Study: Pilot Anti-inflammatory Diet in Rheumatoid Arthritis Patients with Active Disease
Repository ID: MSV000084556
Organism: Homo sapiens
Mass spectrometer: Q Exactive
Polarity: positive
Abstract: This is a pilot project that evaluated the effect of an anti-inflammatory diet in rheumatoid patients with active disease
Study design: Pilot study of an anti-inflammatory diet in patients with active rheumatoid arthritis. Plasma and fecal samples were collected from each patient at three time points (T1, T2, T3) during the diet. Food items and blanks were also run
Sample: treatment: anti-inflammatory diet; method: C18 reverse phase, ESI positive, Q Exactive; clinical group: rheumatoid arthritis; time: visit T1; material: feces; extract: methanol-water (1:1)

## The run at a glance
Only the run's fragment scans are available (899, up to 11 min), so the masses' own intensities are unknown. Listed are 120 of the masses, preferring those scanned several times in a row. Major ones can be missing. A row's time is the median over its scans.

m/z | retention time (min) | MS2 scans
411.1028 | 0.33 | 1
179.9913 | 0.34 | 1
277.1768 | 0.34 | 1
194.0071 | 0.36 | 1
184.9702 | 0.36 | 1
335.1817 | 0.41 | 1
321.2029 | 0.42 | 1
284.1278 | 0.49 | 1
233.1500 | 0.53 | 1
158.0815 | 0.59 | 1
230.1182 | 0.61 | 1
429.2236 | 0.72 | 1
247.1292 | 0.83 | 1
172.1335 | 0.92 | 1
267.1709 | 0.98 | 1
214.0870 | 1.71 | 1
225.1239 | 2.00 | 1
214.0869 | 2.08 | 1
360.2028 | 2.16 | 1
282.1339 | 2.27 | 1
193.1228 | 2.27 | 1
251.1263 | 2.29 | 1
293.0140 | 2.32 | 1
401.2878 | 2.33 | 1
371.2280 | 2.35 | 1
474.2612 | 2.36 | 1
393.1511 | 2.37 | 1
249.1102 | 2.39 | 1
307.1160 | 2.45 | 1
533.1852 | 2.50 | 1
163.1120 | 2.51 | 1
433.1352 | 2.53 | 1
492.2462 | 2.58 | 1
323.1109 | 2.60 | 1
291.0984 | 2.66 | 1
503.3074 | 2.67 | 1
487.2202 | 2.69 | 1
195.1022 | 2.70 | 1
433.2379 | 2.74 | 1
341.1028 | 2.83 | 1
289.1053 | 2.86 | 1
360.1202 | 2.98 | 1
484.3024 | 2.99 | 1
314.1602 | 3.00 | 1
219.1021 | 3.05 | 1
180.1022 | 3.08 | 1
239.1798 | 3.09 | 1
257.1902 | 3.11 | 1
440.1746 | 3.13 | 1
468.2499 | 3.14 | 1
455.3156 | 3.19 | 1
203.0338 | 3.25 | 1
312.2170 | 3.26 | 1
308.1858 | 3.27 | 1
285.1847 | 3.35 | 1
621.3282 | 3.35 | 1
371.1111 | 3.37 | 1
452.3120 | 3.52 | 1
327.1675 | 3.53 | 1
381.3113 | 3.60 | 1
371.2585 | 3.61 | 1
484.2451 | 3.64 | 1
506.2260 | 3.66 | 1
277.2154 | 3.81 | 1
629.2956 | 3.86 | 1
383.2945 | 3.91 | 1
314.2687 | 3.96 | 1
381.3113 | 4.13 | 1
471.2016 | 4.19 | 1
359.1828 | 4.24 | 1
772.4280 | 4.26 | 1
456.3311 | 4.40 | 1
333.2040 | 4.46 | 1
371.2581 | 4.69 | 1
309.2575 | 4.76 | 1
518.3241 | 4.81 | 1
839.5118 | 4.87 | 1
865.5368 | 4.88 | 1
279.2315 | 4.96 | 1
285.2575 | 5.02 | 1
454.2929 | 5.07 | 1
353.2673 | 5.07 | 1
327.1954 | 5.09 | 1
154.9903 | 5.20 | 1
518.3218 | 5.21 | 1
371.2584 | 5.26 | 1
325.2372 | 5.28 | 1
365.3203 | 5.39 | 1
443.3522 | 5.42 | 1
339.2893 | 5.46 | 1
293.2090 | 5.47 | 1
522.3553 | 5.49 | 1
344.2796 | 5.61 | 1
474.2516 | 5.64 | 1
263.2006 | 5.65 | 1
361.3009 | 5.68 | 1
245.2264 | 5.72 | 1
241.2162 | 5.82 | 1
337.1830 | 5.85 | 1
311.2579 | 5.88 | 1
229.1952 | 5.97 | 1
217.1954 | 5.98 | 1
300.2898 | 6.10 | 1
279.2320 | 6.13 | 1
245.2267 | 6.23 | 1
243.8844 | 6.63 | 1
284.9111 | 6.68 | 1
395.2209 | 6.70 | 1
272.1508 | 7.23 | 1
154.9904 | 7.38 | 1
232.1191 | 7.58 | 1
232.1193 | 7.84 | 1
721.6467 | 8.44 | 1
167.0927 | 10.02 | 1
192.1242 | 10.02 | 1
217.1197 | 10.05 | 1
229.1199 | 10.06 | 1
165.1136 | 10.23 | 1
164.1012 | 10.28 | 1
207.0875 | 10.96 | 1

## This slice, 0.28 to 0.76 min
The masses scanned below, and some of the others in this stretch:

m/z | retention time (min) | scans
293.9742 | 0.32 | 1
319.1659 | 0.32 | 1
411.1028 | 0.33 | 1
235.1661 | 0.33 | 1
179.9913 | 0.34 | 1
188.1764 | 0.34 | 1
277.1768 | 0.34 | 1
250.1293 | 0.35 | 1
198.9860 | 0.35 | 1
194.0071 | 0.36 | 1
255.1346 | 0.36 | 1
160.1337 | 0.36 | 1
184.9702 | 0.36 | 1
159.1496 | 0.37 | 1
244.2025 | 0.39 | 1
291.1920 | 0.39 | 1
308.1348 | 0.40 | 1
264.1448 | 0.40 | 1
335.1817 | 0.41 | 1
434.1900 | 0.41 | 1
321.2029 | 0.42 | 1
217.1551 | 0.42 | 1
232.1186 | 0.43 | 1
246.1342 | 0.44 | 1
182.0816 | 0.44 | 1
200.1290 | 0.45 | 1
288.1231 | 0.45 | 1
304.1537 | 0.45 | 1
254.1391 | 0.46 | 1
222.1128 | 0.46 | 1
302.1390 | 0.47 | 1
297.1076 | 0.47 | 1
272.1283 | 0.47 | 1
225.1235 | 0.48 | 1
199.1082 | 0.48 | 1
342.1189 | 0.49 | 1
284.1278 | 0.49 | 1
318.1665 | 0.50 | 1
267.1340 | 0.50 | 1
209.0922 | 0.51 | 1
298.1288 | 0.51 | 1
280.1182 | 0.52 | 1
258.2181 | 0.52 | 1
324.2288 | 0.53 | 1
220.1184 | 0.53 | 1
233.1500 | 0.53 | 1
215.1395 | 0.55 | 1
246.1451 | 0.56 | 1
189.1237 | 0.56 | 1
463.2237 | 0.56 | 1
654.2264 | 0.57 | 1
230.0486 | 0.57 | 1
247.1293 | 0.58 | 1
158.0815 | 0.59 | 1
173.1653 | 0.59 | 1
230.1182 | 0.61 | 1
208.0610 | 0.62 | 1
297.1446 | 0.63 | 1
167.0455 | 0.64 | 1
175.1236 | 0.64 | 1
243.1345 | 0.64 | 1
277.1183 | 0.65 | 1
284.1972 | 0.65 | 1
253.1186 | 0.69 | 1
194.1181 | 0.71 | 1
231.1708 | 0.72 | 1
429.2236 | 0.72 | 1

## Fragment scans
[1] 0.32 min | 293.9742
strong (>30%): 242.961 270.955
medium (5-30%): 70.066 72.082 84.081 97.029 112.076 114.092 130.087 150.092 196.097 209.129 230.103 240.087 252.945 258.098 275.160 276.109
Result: By mass alone: 84.081 C5H10N+, 72.082 C4H10N+, 70.066 C4H8N+. Possible markers: 84.081 (lysine or pipecolate immonium). Formula: undetermined. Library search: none.

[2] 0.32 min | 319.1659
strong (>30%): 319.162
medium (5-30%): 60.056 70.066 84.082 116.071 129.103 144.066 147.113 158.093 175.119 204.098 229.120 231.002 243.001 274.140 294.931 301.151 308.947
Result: By mass alone: 158.093 C6H12N3O2+, 147.113 C6H15N2O2+, 144.066 C6H10NO3+, 129.103 C6H13N2O+, 116.071 C5H10NO2+, 84.082 C5H10N+, 70.066 C4H8N+. Possible markers: 84.082 (lysine or pipecolate immonium), 70.066 (proline immonium). Formula: undetermined. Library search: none.

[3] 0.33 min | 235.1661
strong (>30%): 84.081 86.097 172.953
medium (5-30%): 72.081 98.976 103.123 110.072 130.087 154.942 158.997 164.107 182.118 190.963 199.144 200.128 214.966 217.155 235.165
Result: C10H23N2O4+; most likely C10H22N2O4 as [M+H]+. No structure assigned. (p = 0.90).
Assigned peaks: 235.165 = C10H23N2O4+ (precursor); 217.155 = C10H21N2O3+; 200.128 = C10H18NO3+; 199.144 = C10H19N2O2+; 182.118 = C10H16NO2+; 164.107 = C10H14NO+; 130.087 = C6H12NO2+; 103.123 = C5H15N2+; 86.097 = C5H12N+; 84.081 = C5H10N+; 72.081 = C4H10N+
Candidates for C10H22N2O4 [M+H]+, with the chance of each: 1-(5-aminopentylamino)-3,4,5-trihydroxypentan-2-one, NCCCCCNCC(=O)C(O)C(O)CO: 30%; other: 70%

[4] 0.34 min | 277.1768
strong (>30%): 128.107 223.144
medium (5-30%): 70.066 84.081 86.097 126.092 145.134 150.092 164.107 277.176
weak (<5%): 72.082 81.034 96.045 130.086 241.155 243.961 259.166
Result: C12H25N2O5+; most likely C12H24N2O5 as [M+H]+. No structure assigned. (p = 0.96).
Assigned peaks: 277.176 = C12H25N2O5+ (precursor); 223.144 = C12H19N2O2+; 164.107 = C10H14NO+; 150.092 = C9H12NO+; 145.134 = C7H17N2O+; 128.107 = C7H14NO+; 126.092 = C7H12NO+; 96.045 = C5H6NO+; 86.097 = C5H12N+; 84.081 = C5H10N+; 72.082 = C4H10N+; 70.066 = C4H8N+
Candidates for C12H24N2O5 [M+H]+, with the chance of each: CC(=O)NCCCCCNCC(=O)C(O)C(O)CO (in silico): 15%; CC(=O)NCCCCCNCC1(O)OCC(O)C1O (in silico): 5%; other: 80%

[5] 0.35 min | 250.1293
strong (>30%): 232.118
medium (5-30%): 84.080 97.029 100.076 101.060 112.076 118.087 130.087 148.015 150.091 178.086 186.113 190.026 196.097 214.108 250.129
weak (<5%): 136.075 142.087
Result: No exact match. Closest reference: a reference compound, CC(CO)NC(C=O)C(O)C(O)C(O)CO ([M+H]+ 238.1285), shifted by +12.0000 (+C). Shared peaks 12, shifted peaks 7. Ion C10H20NO6+, neutral C10H19NO6. Treat the relationship as a lead only.
Assigned peaks: 250.129 = C10H20NO6+ (precursor); 232.118 = C10H18NO5+; 214.108 = C10H16NO4+; 196.097 = C10H14NO3+; 186.113 = C9H16NO3+; 178.086 = C10H12NO2+; 150.091 = C9H12NO+; 142.087 = C7H12NO2+; 130.087 = C6H12NO2+; 118.087 = C5H12NO2+; 112.076 = C6H10NO+; 100.076 = C5H10NO+; 97.029 = C5H5O2+; 84.080 = C5H10N+

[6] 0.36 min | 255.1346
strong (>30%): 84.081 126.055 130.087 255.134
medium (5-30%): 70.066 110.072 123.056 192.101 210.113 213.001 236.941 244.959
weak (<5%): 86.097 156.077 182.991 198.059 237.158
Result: C12H19N2O4+; most likely C12H18N2O4 as [M+H]+. No structure assigned. (p = 0.95).
Assigned peaks: 255.134 = C12H19N2O4+ (precursor); 210.113 = C11H16NO3+; 130.087 = C6H12NO2+; 126.055 = C6H8NO2+; 123.056 = C6H7N2O+; 84.081 = C5H10N+; 70.066 = C4H8N+

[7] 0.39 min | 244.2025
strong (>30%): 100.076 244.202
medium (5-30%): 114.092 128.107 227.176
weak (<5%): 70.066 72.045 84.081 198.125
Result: C12H26N3O2+; most likely C12H25N3O2 as [M+H]+. No structure assigned. (p = 0.98).
Assigned peaks: 244.202 = C12H26N3O2+ (precursor); 227.176 = C12H23N2O2+; 128.107 = C7H14NO+; 114.092 = C6H12NO+; 100.076 = C5H10NO+; 84.081 = C5H10N+
Candidates for C12H25N3O2 [M+H]+, with the chance of each: CCC(=O)NCCCCNCCCNC(C)=O (in silico): 17%; CCC(=O)NCCCNCCCCNC(C)=O (in silico): 4%; other: 79%

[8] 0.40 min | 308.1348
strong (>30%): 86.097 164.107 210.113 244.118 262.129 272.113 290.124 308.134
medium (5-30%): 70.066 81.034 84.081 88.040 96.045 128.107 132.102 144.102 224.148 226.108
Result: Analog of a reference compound (CC(C)(C)C(N)C(=O)OCC(=O)C(O)C(O)C(O)CO); mass difference +13.9793, +O -H2. (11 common, 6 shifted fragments) Likely C12H21NO8, observed as [M+H]+. The formula is firmer than the structure.
Assigned peaks: 308.134 = C12H22NO8+ (precursor); 290.124 = C12H20NO7+; 272.113 = C12H18NO6+; 262.129 = C11H20NO6+; 244.118 = C11H18NO5+; 226.108 = C11H16NO4+; 210.113 = C11H16NO3+; 164.107 = C10H14NO+; 144.102 = C7H14NO2+; 132.102 = C6H14NO2+; 128.107 = C7H14NO+; 86.097 = C5H12N+; 84.081 = C5H10N+

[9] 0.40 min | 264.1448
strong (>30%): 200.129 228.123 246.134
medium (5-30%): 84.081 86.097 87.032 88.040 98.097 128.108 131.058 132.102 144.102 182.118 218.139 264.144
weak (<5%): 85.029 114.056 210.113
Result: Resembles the [M+H]+ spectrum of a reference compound (CC(C)(C)C(N)C(=O)OCC(=O)C(O)C(O)C(O)CO, m/z 294.1547); the precursor differs by -CH2O. (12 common, 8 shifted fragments) Formula C11H21NO6, [M+H]+. The link is tentative.
Assigned peaks: 264.144 = C11H22NO6+ (precursor); 246.134 = C11H20NO5+; 228.123 = C11H18NO4+; 218.139 = C10H20NO4+; 210.113 = C11H16NO3+; 200.129 = C10H18NO3+; 182.118 = C10H16NO2+; 144.102 = C7H14NO2+; 132.102 = C6H14NO2+; 128.108 = C7H14NO+; 98.097 = C6H12N+; 86.097 = C5H12N+; 85.029 = C4H5O2+; 84.081 = C5H10N+

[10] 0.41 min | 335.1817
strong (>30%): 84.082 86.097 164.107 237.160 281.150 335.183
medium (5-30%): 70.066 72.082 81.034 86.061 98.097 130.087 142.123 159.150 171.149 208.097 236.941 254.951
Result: Tentative composition C14H27N2O7+. This ion alone may not settle the call. (p = 0.54).
Assigned peaks: 335.183 = C14H27N2O7+ (precursor); 281.150 = C14H21N2O4+; 237.160 = C13H21N2O2+; 208.097 = C11H14NO3+; 171.149 = C9H19N2O+; 164.107 = C10H14NO+; 159.150 = C8H19N2O+; 142.123 = C8H16NO+; 130.087 = C6H12NO2+; 98.097 = C6H12N+; 86.097 = C5H12N+; 86.061 = C4H8NO+; 84.082 = C5H10N+; 81.034 = C5H5O+; 72.082 = C4H10N+; 70.066 = C4H8N+

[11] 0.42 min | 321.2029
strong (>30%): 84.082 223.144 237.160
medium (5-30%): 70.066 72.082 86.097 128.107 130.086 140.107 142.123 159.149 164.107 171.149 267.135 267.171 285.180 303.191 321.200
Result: C14H29N2O6+; most likely C14H28N2O6 as [M+H]+. No structure assigned. (p = 0.93).
Assigned peaks: 321.200 = C14H29N2O6+ (precursor); 303.191 = C14H27N2O5+; 267.171 = C14H23N2O3+; 237.160 = C13H21N2O2+; 223.144 = C12H19N2O2+; 171.149 = C9H19N2O+; 164.107 = C10H14NO+; 159.149 = C8H19N2O+; 142.123 = C8H16NO+; 140.107 = C8H14NO+; 130.086 = C6H12NO2+; 128.107 = C7H14NO+; 86.097 = C5H12N+; 84.082 = C5H10N+; 72.082 = C4H10N+; 70.066 = C4H8N+
Candidates for C14H28N2O6 [M+H]+, with the chance of each: CCC(=O)NCCCCCNCC(=O)C(O)C(O)C(O)CO (in silico): 20%; other: 80%

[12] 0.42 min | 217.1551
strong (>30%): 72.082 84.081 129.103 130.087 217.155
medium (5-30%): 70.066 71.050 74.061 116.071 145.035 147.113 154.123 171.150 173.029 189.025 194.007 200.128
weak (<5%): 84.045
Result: [M+H]+ of C10H20N2O3. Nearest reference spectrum Lys-C4:0, CCCC(=O)NC(CCCCN)C(=O)O; the fit is partial, so an isomer is as likely. Ambiguous: C4:0 N-Acyl Lysine (CCCC(=O)NCCCCC(N)C(=O)O) fits too.
Assigned peaks: 217.155 = C10H21N2O3+ (precursor); 200.128 = C10H18NO3+; 154.123 = C9H16NO+; 147.113 = C6H15N2O2+; 130.087 = C6H12NO2+; 129.103 = C6H13N2O+; 116.071 = C5H10NO2+; 84.081 = C5H10N+; 74.061 = C3H8NO+; 72.082 = C4H10N+; 71.050 = C4H7O+; 70.066 = C4H8N+

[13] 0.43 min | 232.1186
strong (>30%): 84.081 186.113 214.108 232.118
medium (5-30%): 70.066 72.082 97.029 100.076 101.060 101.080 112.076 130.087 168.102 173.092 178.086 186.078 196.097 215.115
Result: The ion is C10H18NO5+. (p = 0.99).
Assigned peaks: 232.118 = C10H18NO5+ (precursor); 214.108 = C10H16NO4+; 196.097 = C10H14NO3+; 186.113 = C9H16NO3+; 186.078 = C8H12NO4+; 178.086 = C10H12NO2+; 168.102 = C9H14NO2+; 130.087 = C6H12NO2+; 112.076 = C6H10NO+; 101.060 = C5H9O2+; 100.076 = C5H10NO+; 97.029 = C5H5O2+; 84.081 = C5H10N+; 72.082 = C4H10N+; 70.066 = C4H8N+
Candidates, with the chance of each: CC(C)C(NCC(=O)C(O)C(O)CO)C(=O)O as [M+H-H2O]+: 8%; CC(C)C(C(=O)O)N1CC(O)CC1C(=O)O as [M+H]+: 5%; other: 87%

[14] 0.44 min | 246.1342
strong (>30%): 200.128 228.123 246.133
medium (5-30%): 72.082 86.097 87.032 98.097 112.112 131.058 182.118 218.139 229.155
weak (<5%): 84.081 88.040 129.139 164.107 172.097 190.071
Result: Appears at about the same time as scan 9, and the two masses fit one molecule, C11H21NO6, as [M+H]+ there and [M+H-H2O]+ here. The ion is then C11H20NO5+.
Assigned peaks: 246.133 = C11H20NO5+ (precursor); 228.123 = C11H18NO4+; 218.139 = C10H20NO4+; 200.128 = C10H18NO3+; 182.118 = C10H16NO2+; 172.097 = C8H14NO3+; 112.112 = C7H14N+; 98.097 = C6H12N+; 88.040 = C3H6NO2+; 86.097 = C5H12N+; 84.081 = C5H10N+; 72.082 = C4H10N+

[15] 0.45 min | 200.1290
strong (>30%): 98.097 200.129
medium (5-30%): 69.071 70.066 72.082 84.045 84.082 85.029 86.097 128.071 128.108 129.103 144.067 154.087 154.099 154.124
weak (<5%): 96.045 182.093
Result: Elutes with scan 12, and the two masses fit one molecule, C10H20N2O3, as [M+H]+ there and [M+H-NH3]+ here. That would make the ion C10H18NO3+.
Assigned peaks: 200.129 = C10H18NO3+ (precursor); 182.093 = C10H14O3+•; 154.124 = C9H16NO+; 154.087 = C8H12NO2+; 144.067 = C6H10NO3+; 128.108 = C7H14NO+; 128.071 = C6H10NO2+; 98.097 = C6H12N+; 96.045 = C5H6NO+; 86.097 = C5H12N+; 85.029 = C4H5O2+; 84.082 = C5H10N+; 84.045 = C4H6NO+; 72.082 = C4H10N+; 70.066 = C4H8N+; 69.071 = C5H9+

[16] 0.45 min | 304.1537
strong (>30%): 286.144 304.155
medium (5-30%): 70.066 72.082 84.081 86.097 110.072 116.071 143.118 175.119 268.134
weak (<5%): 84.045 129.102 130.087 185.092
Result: Tentative composition C17H22NO4+. (p = 0.66).
Assigned peaks: 304.155 = C17H22NO4+ (precursor); 286.144 = C17H20NO3+; 268.134 = C17H18NO2+; 130.087 = C6H12NO2+; 116.071 = C5H10NO2+; 86.097 = C5H12N+; 84.081 = C5H10N+; 84.045 = C4H6NO+; 72.082 = C4H10N+; 70.066 = C4H8N+
Candidates for C17H21NO4 [M+H]+, with the chance of each: Hydromorphinol, CN1CCC23c4c5ccc(O)c4OC2C(O)CCC3(O)C1C5: 47%; nor-6-Oxycodol, COc1ccc2c3c1OC1C(O)CCC4(O)C(C2)NCCC314: 3%; other: 50%

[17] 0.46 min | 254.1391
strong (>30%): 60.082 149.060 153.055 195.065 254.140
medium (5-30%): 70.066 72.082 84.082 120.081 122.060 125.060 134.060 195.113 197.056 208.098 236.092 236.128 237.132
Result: The ion is C13H20NO4+. (p = 0.99).
Assigned peaks: 254.140 = C13H20NO4+ (precursor); 236.128 = C13H18NO3+; 208.098 = C11H14NO3+; 195.065 = C10H11O4+; 153.055 = C8H9O3+; 149.060 = C9H9O2+; 134.060 = C8H8NO+; 125.060 = C7H9O2+; 122.060 = C7H8NO+; 120.081 = C8H10N+; 84.082 = C5H10N+; 72.082 = C4H10N+; 70.066 = C4H8N+; 60.082 = C3H10N+

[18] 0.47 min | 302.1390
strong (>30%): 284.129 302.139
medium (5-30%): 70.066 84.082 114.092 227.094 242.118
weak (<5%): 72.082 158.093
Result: C17H19NO4, [M+H]+: Oxymorphone or an isomer (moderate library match). CN1CCC23c4c5ccc(O)c4OC2C(=O)CCC3(O)C1C5.
Assigned peaks: 302.139 = C17H20NO4+ (precursor); 284.129 = C17H18NO3+; 242.118 = C15H16NO2+; 70.066 = C4H8N+

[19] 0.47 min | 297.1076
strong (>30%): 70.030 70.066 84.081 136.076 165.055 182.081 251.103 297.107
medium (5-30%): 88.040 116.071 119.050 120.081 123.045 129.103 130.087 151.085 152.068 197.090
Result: Neutral losses: CH2O2 to 251.103. Tentative formulas, best first: C13H17N2O6+ 0.79. The first would be C13H16N2O6 as [M+H]+. If C13H17N2O6+: peaks explained: 251.103 C12H15N2O4+, 182.081 C9H12NO3+, 165.055 C9H9O3+, 136.076 C8H10NO+, 130.087 C6H12NO2+, 129.103 C6H13N2O+, 123.045 C7H7O2+, 120.081 C8H10N+, 119.050 C8H7O+, 116.071 C5H10NO2+, 88.040 C3H6NO2+, 84.081 C5H10N+, 70.066 C4H8N+, 70.030 C3H4NO+. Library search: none. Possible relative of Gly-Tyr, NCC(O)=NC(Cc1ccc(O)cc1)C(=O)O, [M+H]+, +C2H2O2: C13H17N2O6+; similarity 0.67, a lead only.

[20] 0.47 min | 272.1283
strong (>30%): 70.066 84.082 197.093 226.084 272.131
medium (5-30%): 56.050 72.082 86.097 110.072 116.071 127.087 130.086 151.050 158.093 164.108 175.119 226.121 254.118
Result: Neutral losses: H2O to 254.118. By mass alone: 164.108 C10H14NO+, 127.087 C6H11N2O+, 110.072 C5H8N3+, 86.097 C5H12N+, 84.082 C5H10N+, 72.082 C4H10N+, 70.066 C4H8N+, 56.050 C3H6N+. Possible markers: 110.072 (histidine immonium), 86.097 (leucine or isoleucine immonium), 84.082 (lysine or pipecolate immonium). Formula: undetermined. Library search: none.

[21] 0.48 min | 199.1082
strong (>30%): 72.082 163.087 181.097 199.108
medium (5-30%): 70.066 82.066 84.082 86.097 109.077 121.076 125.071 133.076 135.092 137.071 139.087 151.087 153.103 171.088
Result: C9H15N2O3+; most likely C9H14N2O3 as [M+H]+. No structure assigned. (p = 0.94).
Assigned peaks: 199.108 = C9H15N2O3+ (precursor); 181.097 = C9H13N2O2+; 163.087 = C9H11N2O+; 153.103 = C8H13N2O+; 151.087 = C8H11N2O+; 139.087 = C7H11N2O+; 137.071 = C7H9N2O+; 135.092 = C8H11N2+; 133.076 = C8H9N2+; 125.071 = C6H9N2O+; 121.076 = C7H9N2+; 109.077 = C6H9N2+; 86.097 = C5H12N+; 84.082 = C5H10N+; 82.066 = C5H8N+; 72.082 = C4H10N+; 70.066 = C4H8N+
Candidates for C9H14N2O3 [M+H]+, with the chance of each: 2-Methyl-3-(2',3',4'-trihydroxybutyl)pyrazine, Cc1nccnc1CC(O)C(O)CO: 26%; 4-(6-methylpyrazin-2-yl)butane-1,2,3-triol, Cc1cncc(CC(O)C(O)CO)n1: 22%; other: 52%

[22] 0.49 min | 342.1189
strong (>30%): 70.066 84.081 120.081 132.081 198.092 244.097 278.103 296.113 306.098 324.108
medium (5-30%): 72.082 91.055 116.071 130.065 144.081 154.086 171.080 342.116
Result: C15H20NO8+; most likely C15H19NO8 as [M+H]+. No structure assigned. (p = 0.95).
Assigned peaks: 342.116 = C15H20NO8+ (precursor); 324.108 = C15H18NO7+; 306.098 = C15H16NO6+; 296.113 = C14H18NO6+; 278.103 = C14H16NO5+; 244.097 = C14H14NO3+; 198.092 = C13H12NO+; 171.080 = C12H11O+; 154.086 = C8H12NO2+; 144.081 = C10H10N+; 132.081 = C9H10N+; 130.065 = C9H8N+; 120.081 = C8H10N+; 116.071 = C5H10NO2+; 91.055 = C7H7+; 84.081 = C5H10N+; 72.082 = C4H10N+; 70.066 = C4H8N+
Candidates for C15H19NO8 [M+H]+, with the chance of each: O=C(O)C(Cc1ccccc1)NC(=O)C1OC(O)C(O)C(O)C1O (in silico): 15%; O=CC(O)C(O)C(O)C(O)C(=O)NC(Cc1ccccc1)C(=O)O (in silico): 3%; other: 82%

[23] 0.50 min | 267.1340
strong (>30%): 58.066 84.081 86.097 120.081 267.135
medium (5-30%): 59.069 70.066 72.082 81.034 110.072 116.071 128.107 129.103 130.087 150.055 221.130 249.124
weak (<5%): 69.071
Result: C13H19N2O4+; most likely C13H18N2O4 as [M+H]+. No structure assigned. (p = 0.82).
Assigned peaks: 267.135 = C13H19N2O4+ (precursor); 249.124 = C13H17N2O3+; 221.130 = C12H17N2O2+; 150.055 = C8H8NO2+; 130.087 = C6H12NO2+; 129.103 = C6H13N2O+; 128.107 = C7H14NO+; 120.081 = C8H10N+; 116.071 = C5H10NO2+; 86.097 = C5H12N+; 84.081 = C5H10N+; 81.034 = C5H5O+; 72.082 = C4H10N+; 70.066 = C4H8N+; 69.071 = C5H9+; 58.066 = C3H8N+
Candidates for C13H18N2O4 [M+H]+, with the chance of each: H-Thr-Phe-OH, CC(O)C(N)C(=O)NC(Cc1ccccc1)C(=O)O: 10%; other: 90%

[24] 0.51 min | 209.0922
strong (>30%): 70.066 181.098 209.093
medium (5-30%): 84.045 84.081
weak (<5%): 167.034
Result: The ion is C10H13N2O3+. (p = 1.00).
Assigned peaks: 209.093 = C10H13N2O3+ (precursor); 181.098 = C9H13N2O2+; 84.081 = C5H10N+; 84.045 = C4H6NO+; 70.066 = C4H8N+
Candidates, with the chance of each: 1,7-diazatricyclo[7.3.0.03,7]dodecane-2,6,8-trione, O=C1C2CCC(=O)N2C(=O)C2CCCN12 as [M+H]+: 21%; Cyclo(Pro-Glu), O=C(O)CCC1NC(=O)C2CCCN2C1=O as [M+H-H2O]+: 10%; PyroGlu-Pro, O=C1CCC(C(=O)N2CCCC2C(=O)O)N1 as [M+H-H2O]+: 6%; other: 63%

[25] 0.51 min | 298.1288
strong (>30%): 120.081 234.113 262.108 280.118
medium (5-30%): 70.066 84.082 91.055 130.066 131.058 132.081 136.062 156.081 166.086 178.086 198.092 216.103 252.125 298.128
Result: C14H20NO6+; most likely C14H19NO6 as [M+H]+. No structure assigned. (p = 0.95). Likely class: Carboxylic acids and derivatives.
Assigned peaks: 298.128 = C14H20NO6+ (precursor); 280.118 = C14H18NO5+; 262.108 = C14H16NO4+; 234.113 = C13H16NO3+; 216.103 = C13H14NO2+; 198.092 = C13H12NO+; 178.086 = C10H12NO2+; 166.086 = C9H12NO2+; 156.081 = C11H10N+; 132.081 = C9H10N+; 130.066 = C9H8N+; 120.081 = C8H10N+; 91.055 = C7H7+; 84.082 = C5H10N+; 70.066 = C4H8N+
Candidates for C14H19NO6 [M+H]+, with the chance of each: O=C(O)C(Cc1ccccc1)NCC1(O)OCC(O)C1O: 24%; O=C(O)C(Cc1ccccc1)NCC(=O)C(O)C(O)CO: 19%; other: 57%

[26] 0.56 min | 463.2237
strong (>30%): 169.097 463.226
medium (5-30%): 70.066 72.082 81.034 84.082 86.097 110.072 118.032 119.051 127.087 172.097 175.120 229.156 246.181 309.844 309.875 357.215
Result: By mass alone: 127.087 C6H11N2O+, 86.097 C5H12N+, 81.034 C5H5O+, 70.066 C4H8N+. Possible markers: 86.097 (leucine or isoleucine immonium), 70.066 (proline immonium). Formula: undetermined. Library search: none.

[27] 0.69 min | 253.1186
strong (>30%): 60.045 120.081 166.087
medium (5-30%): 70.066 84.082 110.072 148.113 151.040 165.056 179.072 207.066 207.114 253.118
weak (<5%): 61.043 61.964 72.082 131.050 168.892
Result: Formula C12H16N2O4, ion [M+H]+. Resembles Ser-phe (O=C(O)C(Cc1ccccc1)NC(=O)C(N)CO) but not peak for peak; possibly an isomer.
Assigned peaks: 253.118 = C12H17N2O4+ (precursor); 207.114 = C11H15N2O2+; 166.087 = C9H12NO2+; 131.050 = C9H7O+; 120.081 = C8H10N+; 84.082 = C5H10N+; 72.082 = C4H10N+; 70.066 = C4H8N+; 60.045 = C2H6NO+

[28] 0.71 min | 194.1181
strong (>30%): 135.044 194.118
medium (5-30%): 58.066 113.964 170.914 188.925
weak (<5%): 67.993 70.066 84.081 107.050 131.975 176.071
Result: [M]+ of C11H16NO2; best candidate, uncertain: (4-carboxyphenyl)methyl-trimethylazanium, C[N+](C)(C)Cc1ccc(C(=O)O)cc1. (p = 0.67).
Assigned peaks: 194.118 = C11H16NO2+ (precursor); 135.044 = C8H7O2+; 107.050 = C7H7O+; 58.066 = C3H8N+
Candidates for C11H16NO2 [M]+, with the chance of each: (4-carboxyphenyl)methyl-trimethylazanium, C[N+](C)(C)Cc1ccc(C(=O)O)cc1: 67%; (3-carboxyphenyl)methyl-trimethylazanium, C[N+](C)(C)Cc1cccc(C(=O)O)c1: 3%; other: 30%

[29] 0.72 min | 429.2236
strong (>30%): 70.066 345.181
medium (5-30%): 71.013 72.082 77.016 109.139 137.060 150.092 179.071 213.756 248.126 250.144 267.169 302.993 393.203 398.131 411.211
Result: C20H33N2O8+; most likely C20H32N2O8 as [M+H]+. No structure assigned. (p = 0.90). Likely class: Phenols.
Assigned peaks: 393.203 = C20H29N2O6+; 345.181 = C19H25N2O4+; 250.144 = C14H20NO3+; 179.071 = C10H11O3+; 150.092 = C9H12NO+; 137.060 = C8H9O2+; 72.082 = C4H10N+; 71.013 = C3H3O2+; 70.066 = C4H8N+
Candidates for C20H32N2O8 [M+H]+, with the chance of each: COc1cc(CCC(=O)NCCCCNCC(=O)C(O)C(O)C(O)CO)ccc1O (in silico): 22%; other: 78%

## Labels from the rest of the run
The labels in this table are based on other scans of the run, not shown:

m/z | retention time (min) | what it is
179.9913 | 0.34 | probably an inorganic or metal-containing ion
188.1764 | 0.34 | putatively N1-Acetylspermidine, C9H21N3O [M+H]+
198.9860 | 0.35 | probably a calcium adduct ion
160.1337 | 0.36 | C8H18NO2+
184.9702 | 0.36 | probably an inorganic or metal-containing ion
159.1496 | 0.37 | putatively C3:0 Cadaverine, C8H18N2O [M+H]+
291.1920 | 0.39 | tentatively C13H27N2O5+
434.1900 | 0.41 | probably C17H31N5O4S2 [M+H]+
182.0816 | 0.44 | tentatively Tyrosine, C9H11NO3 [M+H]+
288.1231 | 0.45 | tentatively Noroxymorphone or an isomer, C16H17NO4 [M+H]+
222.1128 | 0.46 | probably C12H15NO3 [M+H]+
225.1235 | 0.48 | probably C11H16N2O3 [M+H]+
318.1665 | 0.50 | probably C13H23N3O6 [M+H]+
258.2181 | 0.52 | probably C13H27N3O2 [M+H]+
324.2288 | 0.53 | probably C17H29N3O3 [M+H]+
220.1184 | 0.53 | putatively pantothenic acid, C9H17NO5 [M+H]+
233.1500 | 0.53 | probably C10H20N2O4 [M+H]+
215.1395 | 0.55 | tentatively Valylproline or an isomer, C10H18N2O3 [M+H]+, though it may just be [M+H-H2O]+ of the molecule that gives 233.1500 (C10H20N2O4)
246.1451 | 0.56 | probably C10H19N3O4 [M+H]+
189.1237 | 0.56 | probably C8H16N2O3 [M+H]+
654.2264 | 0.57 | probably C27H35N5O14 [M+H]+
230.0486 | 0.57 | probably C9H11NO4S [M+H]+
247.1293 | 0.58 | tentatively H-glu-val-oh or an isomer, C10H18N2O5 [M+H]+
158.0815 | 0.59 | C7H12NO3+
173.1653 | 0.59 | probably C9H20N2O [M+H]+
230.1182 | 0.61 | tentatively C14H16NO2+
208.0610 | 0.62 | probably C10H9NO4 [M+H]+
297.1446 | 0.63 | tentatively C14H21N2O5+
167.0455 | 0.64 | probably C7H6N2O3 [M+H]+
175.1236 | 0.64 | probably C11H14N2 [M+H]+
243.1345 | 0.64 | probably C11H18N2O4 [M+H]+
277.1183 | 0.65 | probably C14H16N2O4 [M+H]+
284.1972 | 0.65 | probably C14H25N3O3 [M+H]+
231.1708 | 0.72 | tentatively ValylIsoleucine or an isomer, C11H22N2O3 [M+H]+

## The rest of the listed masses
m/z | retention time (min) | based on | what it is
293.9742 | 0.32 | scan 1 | unknown
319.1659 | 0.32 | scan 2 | unknown
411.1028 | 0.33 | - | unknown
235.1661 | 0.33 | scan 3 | probably C10H22N2O4 [M+H]+
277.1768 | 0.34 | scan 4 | probably C12H24N2O5 [M+H]+
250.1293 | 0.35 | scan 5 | probably C10H19NO6 [M+H]+
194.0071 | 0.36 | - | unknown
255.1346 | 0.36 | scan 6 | probably C12H18N2O4 [M+H]+
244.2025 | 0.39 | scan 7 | probably C12H25N3O2 [M+H]+
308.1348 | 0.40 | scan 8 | probably C12H21NO8 [M+H]+
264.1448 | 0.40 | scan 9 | probably C11H21NO6 [M+H]+
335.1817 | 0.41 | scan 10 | tentatively C14H27N2O7+
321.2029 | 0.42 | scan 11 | probably C14H28N2O6 [M+H]+
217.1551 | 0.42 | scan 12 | tentatively Lys-C4:0 or an isomer, C10H20N2O3 [M+H]+
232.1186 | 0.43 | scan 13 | C10H18NO5+
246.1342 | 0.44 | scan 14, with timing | probably [M+H-H2O]+ of the molecule that gives 264.1448 (C11H21NO6)
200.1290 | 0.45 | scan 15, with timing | probably [M+H-NH3]+ of the molecule that gives 217.1551 (tentatively Lys-C4:0 or an isomer)
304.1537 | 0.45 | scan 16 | tentatively C17H22NO4+
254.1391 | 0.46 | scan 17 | C13H20NO4+
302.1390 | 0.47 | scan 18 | tentatively Oxymorphone or an isomer, C17H19NO4 [M+H]+
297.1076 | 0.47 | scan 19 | unknown
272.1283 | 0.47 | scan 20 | unknown
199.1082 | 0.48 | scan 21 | probably C9H14N2O3 [M+H]+
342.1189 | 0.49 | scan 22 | probably C15H19NO8 [M+H]+
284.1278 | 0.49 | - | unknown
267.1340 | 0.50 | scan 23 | probably C13H18N2O4 [M+H]+
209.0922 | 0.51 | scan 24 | C10H13N2O3+
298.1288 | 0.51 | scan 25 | probably C14H19NO6 [M+H]+
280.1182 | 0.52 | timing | probably [M+H-H2O]+ of the molecule that gives 298.1288 (C14H19NO6)
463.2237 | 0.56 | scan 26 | unknown
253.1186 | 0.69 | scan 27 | tentatively Ser-phe or an isomer, C12H16N2O4 [M+H]+
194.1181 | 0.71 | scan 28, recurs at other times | tentatively (4-carboxyphenyl)methyl-trimethylazanium, C11H16NO2 [M]+, usually a lab contaminant (perhaps background, or a peak's tail)
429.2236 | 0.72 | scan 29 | probably C20H32N2O8 [M+H]+

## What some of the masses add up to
- At 0.40 min, 2 masses probably come from one molecule, C11H21NO6: 264.1448 [M+H]+ and 246.1342 [M+H-H2O]+.
- At 0.42 min, 2 masses probably come from one molecule, tentatively Lys-C4:0 or an isomer (C10H20N2O3): 217.1551 [M+H]+ and 200.1290 [M+H-NH3]+.
- At 0.51 min, 2 masses probably come from one molecule, C14H19NO6: 298.1288 [M+H]+ and 280.1182 [M+H-H2O]+.